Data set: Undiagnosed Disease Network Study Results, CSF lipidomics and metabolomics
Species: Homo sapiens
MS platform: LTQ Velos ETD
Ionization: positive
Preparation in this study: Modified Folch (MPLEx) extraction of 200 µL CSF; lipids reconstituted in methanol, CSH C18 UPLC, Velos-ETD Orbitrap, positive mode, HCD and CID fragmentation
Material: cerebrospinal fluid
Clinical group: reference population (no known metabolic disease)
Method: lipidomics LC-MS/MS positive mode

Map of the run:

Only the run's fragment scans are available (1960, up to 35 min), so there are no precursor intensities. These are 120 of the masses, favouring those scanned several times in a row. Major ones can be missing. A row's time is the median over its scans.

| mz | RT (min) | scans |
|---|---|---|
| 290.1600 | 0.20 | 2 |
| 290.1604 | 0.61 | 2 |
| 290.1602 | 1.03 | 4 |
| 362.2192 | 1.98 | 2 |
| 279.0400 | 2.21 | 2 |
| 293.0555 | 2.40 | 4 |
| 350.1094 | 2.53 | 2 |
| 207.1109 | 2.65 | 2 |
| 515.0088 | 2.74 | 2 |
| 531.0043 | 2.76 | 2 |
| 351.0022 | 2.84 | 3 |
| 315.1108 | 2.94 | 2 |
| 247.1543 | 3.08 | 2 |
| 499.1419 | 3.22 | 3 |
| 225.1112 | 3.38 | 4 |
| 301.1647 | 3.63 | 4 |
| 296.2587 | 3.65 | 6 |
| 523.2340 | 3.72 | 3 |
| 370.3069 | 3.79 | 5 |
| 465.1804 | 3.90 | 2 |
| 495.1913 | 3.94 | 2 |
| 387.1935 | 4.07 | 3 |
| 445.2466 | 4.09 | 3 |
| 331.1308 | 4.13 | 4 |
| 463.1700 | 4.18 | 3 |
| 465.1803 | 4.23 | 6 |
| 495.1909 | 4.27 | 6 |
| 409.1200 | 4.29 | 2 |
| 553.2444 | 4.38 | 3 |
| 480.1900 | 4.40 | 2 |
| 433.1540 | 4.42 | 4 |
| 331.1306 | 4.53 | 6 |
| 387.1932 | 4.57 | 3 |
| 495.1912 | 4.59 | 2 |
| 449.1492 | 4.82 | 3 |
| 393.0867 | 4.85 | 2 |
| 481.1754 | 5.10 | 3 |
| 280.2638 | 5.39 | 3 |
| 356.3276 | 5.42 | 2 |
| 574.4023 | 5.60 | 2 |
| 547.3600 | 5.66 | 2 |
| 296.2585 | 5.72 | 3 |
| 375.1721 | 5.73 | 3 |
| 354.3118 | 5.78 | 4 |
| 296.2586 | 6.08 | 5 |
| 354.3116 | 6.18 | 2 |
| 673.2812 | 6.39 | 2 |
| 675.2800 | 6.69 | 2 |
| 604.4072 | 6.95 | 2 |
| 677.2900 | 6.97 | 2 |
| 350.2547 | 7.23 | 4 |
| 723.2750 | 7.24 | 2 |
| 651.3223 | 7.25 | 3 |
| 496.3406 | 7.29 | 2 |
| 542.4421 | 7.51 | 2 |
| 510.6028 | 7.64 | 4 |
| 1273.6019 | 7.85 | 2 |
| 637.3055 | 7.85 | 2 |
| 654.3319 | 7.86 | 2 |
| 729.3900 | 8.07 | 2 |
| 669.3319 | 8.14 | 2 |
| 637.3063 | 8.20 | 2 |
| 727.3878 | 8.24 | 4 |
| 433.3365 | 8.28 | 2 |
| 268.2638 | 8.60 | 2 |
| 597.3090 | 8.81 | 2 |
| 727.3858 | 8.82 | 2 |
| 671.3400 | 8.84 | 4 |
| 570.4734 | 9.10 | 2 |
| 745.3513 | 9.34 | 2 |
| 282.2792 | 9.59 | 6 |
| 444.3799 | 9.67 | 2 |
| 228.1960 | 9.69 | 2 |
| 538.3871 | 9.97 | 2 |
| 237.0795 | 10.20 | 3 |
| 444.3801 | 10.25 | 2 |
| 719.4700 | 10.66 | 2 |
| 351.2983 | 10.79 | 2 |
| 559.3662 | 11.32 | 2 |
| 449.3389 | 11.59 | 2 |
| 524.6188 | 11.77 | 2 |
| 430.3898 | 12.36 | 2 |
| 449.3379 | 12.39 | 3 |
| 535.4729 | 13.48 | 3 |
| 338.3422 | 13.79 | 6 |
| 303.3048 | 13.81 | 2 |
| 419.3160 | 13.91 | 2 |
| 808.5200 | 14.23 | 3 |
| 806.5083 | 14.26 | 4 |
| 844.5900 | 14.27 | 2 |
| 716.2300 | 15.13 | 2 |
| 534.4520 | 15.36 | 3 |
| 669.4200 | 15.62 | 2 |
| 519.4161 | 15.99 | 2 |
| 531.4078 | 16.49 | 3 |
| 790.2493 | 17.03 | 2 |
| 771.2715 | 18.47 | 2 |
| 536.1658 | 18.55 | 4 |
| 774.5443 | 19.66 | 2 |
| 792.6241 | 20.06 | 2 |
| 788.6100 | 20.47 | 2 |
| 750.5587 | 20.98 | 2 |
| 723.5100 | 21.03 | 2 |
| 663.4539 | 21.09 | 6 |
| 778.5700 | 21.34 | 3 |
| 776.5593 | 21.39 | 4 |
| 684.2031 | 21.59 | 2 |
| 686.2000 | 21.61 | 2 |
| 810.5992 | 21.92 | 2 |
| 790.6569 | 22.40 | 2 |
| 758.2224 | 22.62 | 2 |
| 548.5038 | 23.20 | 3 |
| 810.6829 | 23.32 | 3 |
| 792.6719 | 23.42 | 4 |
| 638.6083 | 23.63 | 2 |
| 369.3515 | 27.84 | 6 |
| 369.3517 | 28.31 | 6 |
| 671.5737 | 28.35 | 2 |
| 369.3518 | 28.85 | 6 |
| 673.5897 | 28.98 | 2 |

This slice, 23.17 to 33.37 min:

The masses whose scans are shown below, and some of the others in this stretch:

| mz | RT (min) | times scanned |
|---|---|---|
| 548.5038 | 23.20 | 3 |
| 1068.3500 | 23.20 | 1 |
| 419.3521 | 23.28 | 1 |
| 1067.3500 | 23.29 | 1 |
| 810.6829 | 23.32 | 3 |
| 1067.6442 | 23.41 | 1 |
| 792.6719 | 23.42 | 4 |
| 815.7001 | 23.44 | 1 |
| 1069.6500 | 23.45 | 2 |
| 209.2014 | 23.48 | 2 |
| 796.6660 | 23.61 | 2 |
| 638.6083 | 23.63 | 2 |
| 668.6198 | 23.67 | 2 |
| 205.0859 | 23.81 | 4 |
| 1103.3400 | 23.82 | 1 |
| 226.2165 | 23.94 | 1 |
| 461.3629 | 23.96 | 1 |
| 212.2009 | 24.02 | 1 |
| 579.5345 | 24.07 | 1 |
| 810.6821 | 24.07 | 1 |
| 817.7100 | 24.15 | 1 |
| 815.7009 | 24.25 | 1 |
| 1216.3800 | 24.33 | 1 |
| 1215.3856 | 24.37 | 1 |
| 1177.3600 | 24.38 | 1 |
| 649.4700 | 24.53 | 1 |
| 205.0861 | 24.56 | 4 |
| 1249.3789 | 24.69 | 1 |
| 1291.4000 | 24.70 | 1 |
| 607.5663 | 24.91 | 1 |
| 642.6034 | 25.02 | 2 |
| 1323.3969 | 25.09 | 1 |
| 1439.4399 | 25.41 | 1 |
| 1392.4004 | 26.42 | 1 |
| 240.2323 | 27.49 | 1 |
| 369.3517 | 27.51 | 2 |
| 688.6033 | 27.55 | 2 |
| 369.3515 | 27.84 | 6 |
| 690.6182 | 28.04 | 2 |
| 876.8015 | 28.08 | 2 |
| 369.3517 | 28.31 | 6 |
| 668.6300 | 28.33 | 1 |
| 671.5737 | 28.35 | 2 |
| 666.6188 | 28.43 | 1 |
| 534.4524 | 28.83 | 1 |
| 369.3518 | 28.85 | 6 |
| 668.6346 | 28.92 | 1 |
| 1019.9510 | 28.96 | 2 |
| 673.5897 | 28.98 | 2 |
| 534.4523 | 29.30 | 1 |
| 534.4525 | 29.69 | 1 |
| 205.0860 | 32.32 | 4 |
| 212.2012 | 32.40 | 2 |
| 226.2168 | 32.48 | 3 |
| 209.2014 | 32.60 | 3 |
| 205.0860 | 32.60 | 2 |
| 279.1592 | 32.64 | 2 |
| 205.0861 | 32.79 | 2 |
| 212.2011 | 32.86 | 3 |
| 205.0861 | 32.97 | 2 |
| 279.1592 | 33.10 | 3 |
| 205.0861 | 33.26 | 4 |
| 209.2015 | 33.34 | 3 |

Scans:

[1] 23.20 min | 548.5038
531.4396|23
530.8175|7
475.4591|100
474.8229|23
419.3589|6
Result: Composition C35H66NO3+; not identified further. A better scan would help confirm this. Much of the strong signal is not assigned to this ion.

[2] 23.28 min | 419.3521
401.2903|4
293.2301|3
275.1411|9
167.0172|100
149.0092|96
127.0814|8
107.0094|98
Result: Ion formula probably C27H47O3+. A better scan would help confirm this. Much of the strong signal is not assigned to this ion.

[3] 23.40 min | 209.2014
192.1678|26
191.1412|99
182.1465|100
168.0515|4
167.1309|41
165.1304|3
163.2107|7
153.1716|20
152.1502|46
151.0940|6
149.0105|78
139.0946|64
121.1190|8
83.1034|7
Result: Composition C13H25N2+; not identified further. A better scan would help confirm this.

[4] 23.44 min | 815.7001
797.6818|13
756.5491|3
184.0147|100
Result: Composition C47H96N2O6P+; not identified further. A better scan would help confirm this.

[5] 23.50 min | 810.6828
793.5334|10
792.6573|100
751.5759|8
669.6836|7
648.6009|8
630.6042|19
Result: Ion formula probably C48H92NO8+. Much of the strong signal is not assigned to this ion.

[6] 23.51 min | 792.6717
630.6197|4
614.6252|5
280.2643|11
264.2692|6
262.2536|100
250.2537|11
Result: Tentatively the lipid HexCer 42:2;O2 (C48H91NO8, [M+H-H2O]+).

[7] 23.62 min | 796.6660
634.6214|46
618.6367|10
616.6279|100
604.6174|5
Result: Composition C47H90NO8+; not identified further. A better scan would help confirm this.

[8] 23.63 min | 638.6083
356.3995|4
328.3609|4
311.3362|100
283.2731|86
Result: Ion formula probably C40H80NO4+. Much of the strong signal is not assigned to this ion.

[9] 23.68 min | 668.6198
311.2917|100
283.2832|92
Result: Composition C41H82NO5+; not identified further. A better scan would help confirm this.

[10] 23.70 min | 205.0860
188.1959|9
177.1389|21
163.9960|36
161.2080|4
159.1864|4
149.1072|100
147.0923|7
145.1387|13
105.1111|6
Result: Ion formula probably C12H13O3+. A better scan would help confirm this. Much of the strong signal is not assigned to this ion.

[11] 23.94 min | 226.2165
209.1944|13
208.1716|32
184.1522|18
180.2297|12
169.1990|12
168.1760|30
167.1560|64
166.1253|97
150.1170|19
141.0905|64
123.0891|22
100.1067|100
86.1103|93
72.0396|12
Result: Composition C14H28NO+; not identified further. A better scan would help confirm this.

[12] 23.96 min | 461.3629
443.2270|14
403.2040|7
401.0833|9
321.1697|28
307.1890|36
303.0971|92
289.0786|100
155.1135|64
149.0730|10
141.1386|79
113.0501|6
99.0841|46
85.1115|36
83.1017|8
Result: Composition C29H49O4+; not identified further. A better scan would help confirm this. Much of the strong signal is not assigned to this ion.

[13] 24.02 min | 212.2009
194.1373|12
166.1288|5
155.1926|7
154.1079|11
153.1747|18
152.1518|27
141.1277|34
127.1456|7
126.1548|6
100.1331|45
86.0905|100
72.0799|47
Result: Ion formula probably C13H26NO+. A better scan would help confirm this. Much of the strong signal is not assigned to this ion.

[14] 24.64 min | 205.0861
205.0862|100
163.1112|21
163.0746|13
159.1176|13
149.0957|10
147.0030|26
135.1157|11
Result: Precursor loses C2H2O to 163.0746. Ion formula probably C12H13O3+. A better scan would help confirm this.

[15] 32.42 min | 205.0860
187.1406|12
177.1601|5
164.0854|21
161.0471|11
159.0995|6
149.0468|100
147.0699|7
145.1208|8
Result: Ion formula probably C12H13O3+. A better scan would help confirm this. Much of the strong signal is not assigned to this ion.

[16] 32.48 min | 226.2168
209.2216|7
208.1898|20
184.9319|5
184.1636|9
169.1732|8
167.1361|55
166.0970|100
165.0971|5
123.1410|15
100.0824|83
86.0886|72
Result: Ion formula probably C14H28NO+. A better scan would help confirm this. Much of the strong signal is not assigned to this ion.

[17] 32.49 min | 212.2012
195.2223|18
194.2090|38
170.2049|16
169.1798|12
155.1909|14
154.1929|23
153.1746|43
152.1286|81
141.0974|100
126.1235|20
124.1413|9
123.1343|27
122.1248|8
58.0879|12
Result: Ion formula probably C13H26NO+. A better scan would help confirm this. Much of the strong signal is not assigned to this ion.

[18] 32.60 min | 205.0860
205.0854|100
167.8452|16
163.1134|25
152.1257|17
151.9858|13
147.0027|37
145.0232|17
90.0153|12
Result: Ion formula probably C12H13O3+.

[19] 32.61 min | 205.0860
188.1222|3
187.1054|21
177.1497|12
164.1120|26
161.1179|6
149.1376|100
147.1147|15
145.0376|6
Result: Ion formula probably C12H13O3+. A better scan would help confirm this. Much of the strong signal is not assigned to this ion.

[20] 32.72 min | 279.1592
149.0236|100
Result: Ion C16H23O4+, likely [M+H]+ of C16H22O4; structure open. Likely class: Benzene and substituted derivatives.

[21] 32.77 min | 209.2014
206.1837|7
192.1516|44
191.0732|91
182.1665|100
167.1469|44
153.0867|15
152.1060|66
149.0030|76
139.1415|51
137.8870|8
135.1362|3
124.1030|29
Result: Composition C13H25N2+; not identified further. A better scan would help confirm this.

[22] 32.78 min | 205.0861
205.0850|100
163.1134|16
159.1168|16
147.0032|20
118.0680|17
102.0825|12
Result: Ion formula probably C12H13O3+. A better scan would help confirm this.

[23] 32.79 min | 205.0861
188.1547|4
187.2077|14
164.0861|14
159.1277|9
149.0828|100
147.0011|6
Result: Ion formula probably C12H13O3+. A better scan would help confirm this. Much of the strong signal is not assigned to this ion.

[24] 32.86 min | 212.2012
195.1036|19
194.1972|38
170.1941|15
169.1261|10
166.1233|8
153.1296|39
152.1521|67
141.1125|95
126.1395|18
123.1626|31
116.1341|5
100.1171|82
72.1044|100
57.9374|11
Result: Ion formula probably C13H26NO+. A better scan would help confirm this. Much of the strong signal is not assigned to this ion.

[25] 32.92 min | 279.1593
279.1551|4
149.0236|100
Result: Ion C16H23O4+, likely [M+H]+ of C16H22O4; structure open. Likely class: Benzene and substituted derivatives.
Ranked candidates for C16H22O4 [M+H]+: 30% Dibutyl phthalate, CCCCOC(=O)c1ccccc1C(=O)OCCCC; 7% Diisobutyl phthalate, CC(C)COC(=O)c1ccccc1C(=O)OCC(C)C; 7% Octyl hydrogen phthalate, CCCCCCCCOC(=O)c1ccccc1C(=O)O; 56% other

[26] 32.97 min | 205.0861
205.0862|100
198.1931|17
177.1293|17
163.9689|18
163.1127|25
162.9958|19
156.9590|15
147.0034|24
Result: Ion formula probably C12H13O3+. A better scan would help confirm this.

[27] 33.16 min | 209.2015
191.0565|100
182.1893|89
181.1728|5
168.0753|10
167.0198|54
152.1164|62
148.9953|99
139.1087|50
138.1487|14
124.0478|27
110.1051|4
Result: Likely siloxane background ion. A better scan would help confirm this.

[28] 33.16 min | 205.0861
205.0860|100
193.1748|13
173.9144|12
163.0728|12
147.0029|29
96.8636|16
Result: Ion formula probably C12H13O3+. A better scan would help confirm this.

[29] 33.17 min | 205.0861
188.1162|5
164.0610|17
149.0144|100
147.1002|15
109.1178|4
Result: Ion formula probably C12H13O3+. A better scan would help confirm this. Much of the strong signal is not assigned to this ion.

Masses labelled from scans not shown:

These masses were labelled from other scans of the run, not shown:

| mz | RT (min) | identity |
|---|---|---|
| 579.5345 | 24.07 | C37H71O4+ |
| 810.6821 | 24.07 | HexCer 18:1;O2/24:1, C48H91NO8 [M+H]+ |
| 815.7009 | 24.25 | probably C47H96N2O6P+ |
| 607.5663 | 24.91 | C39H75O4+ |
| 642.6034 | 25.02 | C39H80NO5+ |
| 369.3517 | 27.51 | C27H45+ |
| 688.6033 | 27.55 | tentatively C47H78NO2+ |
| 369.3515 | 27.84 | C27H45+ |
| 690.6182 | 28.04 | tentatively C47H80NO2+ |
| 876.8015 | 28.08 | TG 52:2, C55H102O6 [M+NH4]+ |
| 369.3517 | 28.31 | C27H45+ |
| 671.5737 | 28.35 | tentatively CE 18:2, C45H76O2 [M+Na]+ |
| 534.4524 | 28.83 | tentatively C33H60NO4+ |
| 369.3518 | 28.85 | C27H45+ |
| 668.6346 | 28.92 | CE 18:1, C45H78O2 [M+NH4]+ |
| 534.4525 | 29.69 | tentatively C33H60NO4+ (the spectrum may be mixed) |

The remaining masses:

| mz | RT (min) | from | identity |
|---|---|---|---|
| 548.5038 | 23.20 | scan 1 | probably C35H66NO3+ (the spectrum may be mixed) |
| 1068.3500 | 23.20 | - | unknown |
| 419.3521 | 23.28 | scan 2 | tentatively C27H47O3+ (the spectrum may be mixed) |
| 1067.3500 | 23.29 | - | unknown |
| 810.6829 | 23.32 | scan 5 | tentatively C48H92NO8+ (the spectrum may be mixed) |
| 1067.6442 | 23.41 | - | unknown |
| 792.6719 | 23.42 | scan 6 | tentatively HexCer 42:2;O2, C48H91NO8 [M+H-H2O]+ |
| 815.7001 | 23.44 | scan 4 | probably C47H96N2O6P+ |
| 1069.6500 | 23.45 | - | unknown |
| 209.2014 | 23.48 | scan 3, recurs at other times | probably C13H25N2+ (perhaps background, or a peak's tail) |
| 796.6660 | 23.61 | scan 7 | probably C47H90NO8+ |
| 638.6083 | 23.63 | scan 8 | tentatively C40H80NO4+ (the spectrum may be mixed) |
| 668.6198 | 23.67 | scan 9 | probably C41H82NO5+ |
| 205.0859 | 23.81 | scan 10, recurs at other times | tentatively C12H13O3+ (the spectrum may be mixed) (perhaps background, or a peak's tail) |
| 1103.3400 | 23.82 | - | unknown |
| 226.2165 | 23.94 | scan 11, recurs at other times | probably C14H28NO+ (perhaps background, or a peak's tail) |
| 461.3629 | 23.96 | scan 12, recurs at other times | probably C29H49O4+ (the spectrum may be mixed) (perhaps background, or a peak's tail) |
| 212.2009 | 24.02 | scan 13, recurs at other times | tentatively C13H26NO+ (the spectrum may be mixed) (perhaps background, or a peak's tail) |
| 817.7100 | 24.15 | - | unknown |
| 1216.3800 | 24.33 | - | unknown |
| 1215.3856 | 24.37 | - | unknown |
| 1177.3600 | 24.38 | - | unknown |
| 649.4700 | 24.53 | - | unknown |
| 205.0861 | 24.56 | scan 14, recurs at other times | tentatively C12H13O3+ (perhaps background, or a peak's tail) |
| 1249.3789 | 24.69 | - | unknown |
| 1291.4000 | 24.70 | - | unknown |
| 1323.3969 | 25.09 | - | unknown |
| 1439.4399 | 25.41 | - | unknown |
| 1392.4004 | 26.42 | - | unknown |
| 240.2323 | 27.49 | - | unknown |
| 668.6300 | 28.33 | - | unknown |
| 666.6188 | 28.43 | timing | probably [M+NH4]+ of the molecule that gives 671.5737 (tentatively CE 18:2) |
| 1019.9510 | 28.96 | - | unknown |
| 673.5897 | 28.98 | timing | probably [M+Na]+ of the molecule that gives 668.6346 (CE 18:1) |
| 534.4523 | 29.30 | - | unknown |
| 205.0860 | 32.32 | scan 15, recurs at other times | tentatively C12H13O3+ (the spectrum may be mixed) (perhaps background, or a peak's tail) |
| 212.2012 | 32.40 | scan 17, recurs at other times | tentatively C13H26NO+ (the spectrum may be mixed) (perhaps background, or a peak's tail) |
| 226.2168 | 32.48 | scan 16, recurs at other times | tentatively C14H28NO+ (the spectrum may be mixed) (perhaps background, or a peak's tail) |
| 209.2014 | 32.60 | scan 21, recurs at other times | probably C13H25N2+ (perhaps background, or a peak's tail) |
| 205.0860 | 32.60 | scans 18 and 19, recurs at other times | tentatively C12H13O3+ (perhaps background, or a peak's tail) |
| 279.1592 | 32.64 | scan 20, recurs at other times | probably C16H22O4 [M+H]+ (perhaps background, or a peak's tail) |
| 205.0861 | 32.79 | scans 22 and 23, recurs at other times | tentatively C12H13O3+ (perhaps background, or a peak's tail) |
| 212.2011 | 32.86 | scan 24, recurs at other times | tentatively C13H26NO+ (the spectrum may be mixed) (perhaps background, or a peak's tail) |
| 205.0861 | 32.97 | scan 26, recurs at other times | tentatively C12H13O3+ (perhaps background, or a peak's tail) |
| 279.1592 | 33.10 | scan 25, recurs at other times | probably C16H22O4 [M+H]+ (perhaps background, or a peak's tail) |
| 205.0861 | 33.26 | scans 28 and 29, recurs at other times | tentatively C12H13O3+ (perhaps background, or a peak's tail) |
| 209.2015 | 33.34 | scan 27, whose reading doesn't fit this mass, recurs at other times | unknown (perhaps background, or a peak's tail) |

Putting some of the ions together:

- At 28.35 min, 2 masses probably come from one molecule, tentatively CE 18:2 (C45H76O2): 671.5737 [M+Na]+ and 666.6188 [M+NH4]+.
- At 28.92 min, 2 masses probably come from one molecule, CE 18:1 (C45H78O2): 668.6346 [M+NH4]+ and 673.5897 [M+Na]+.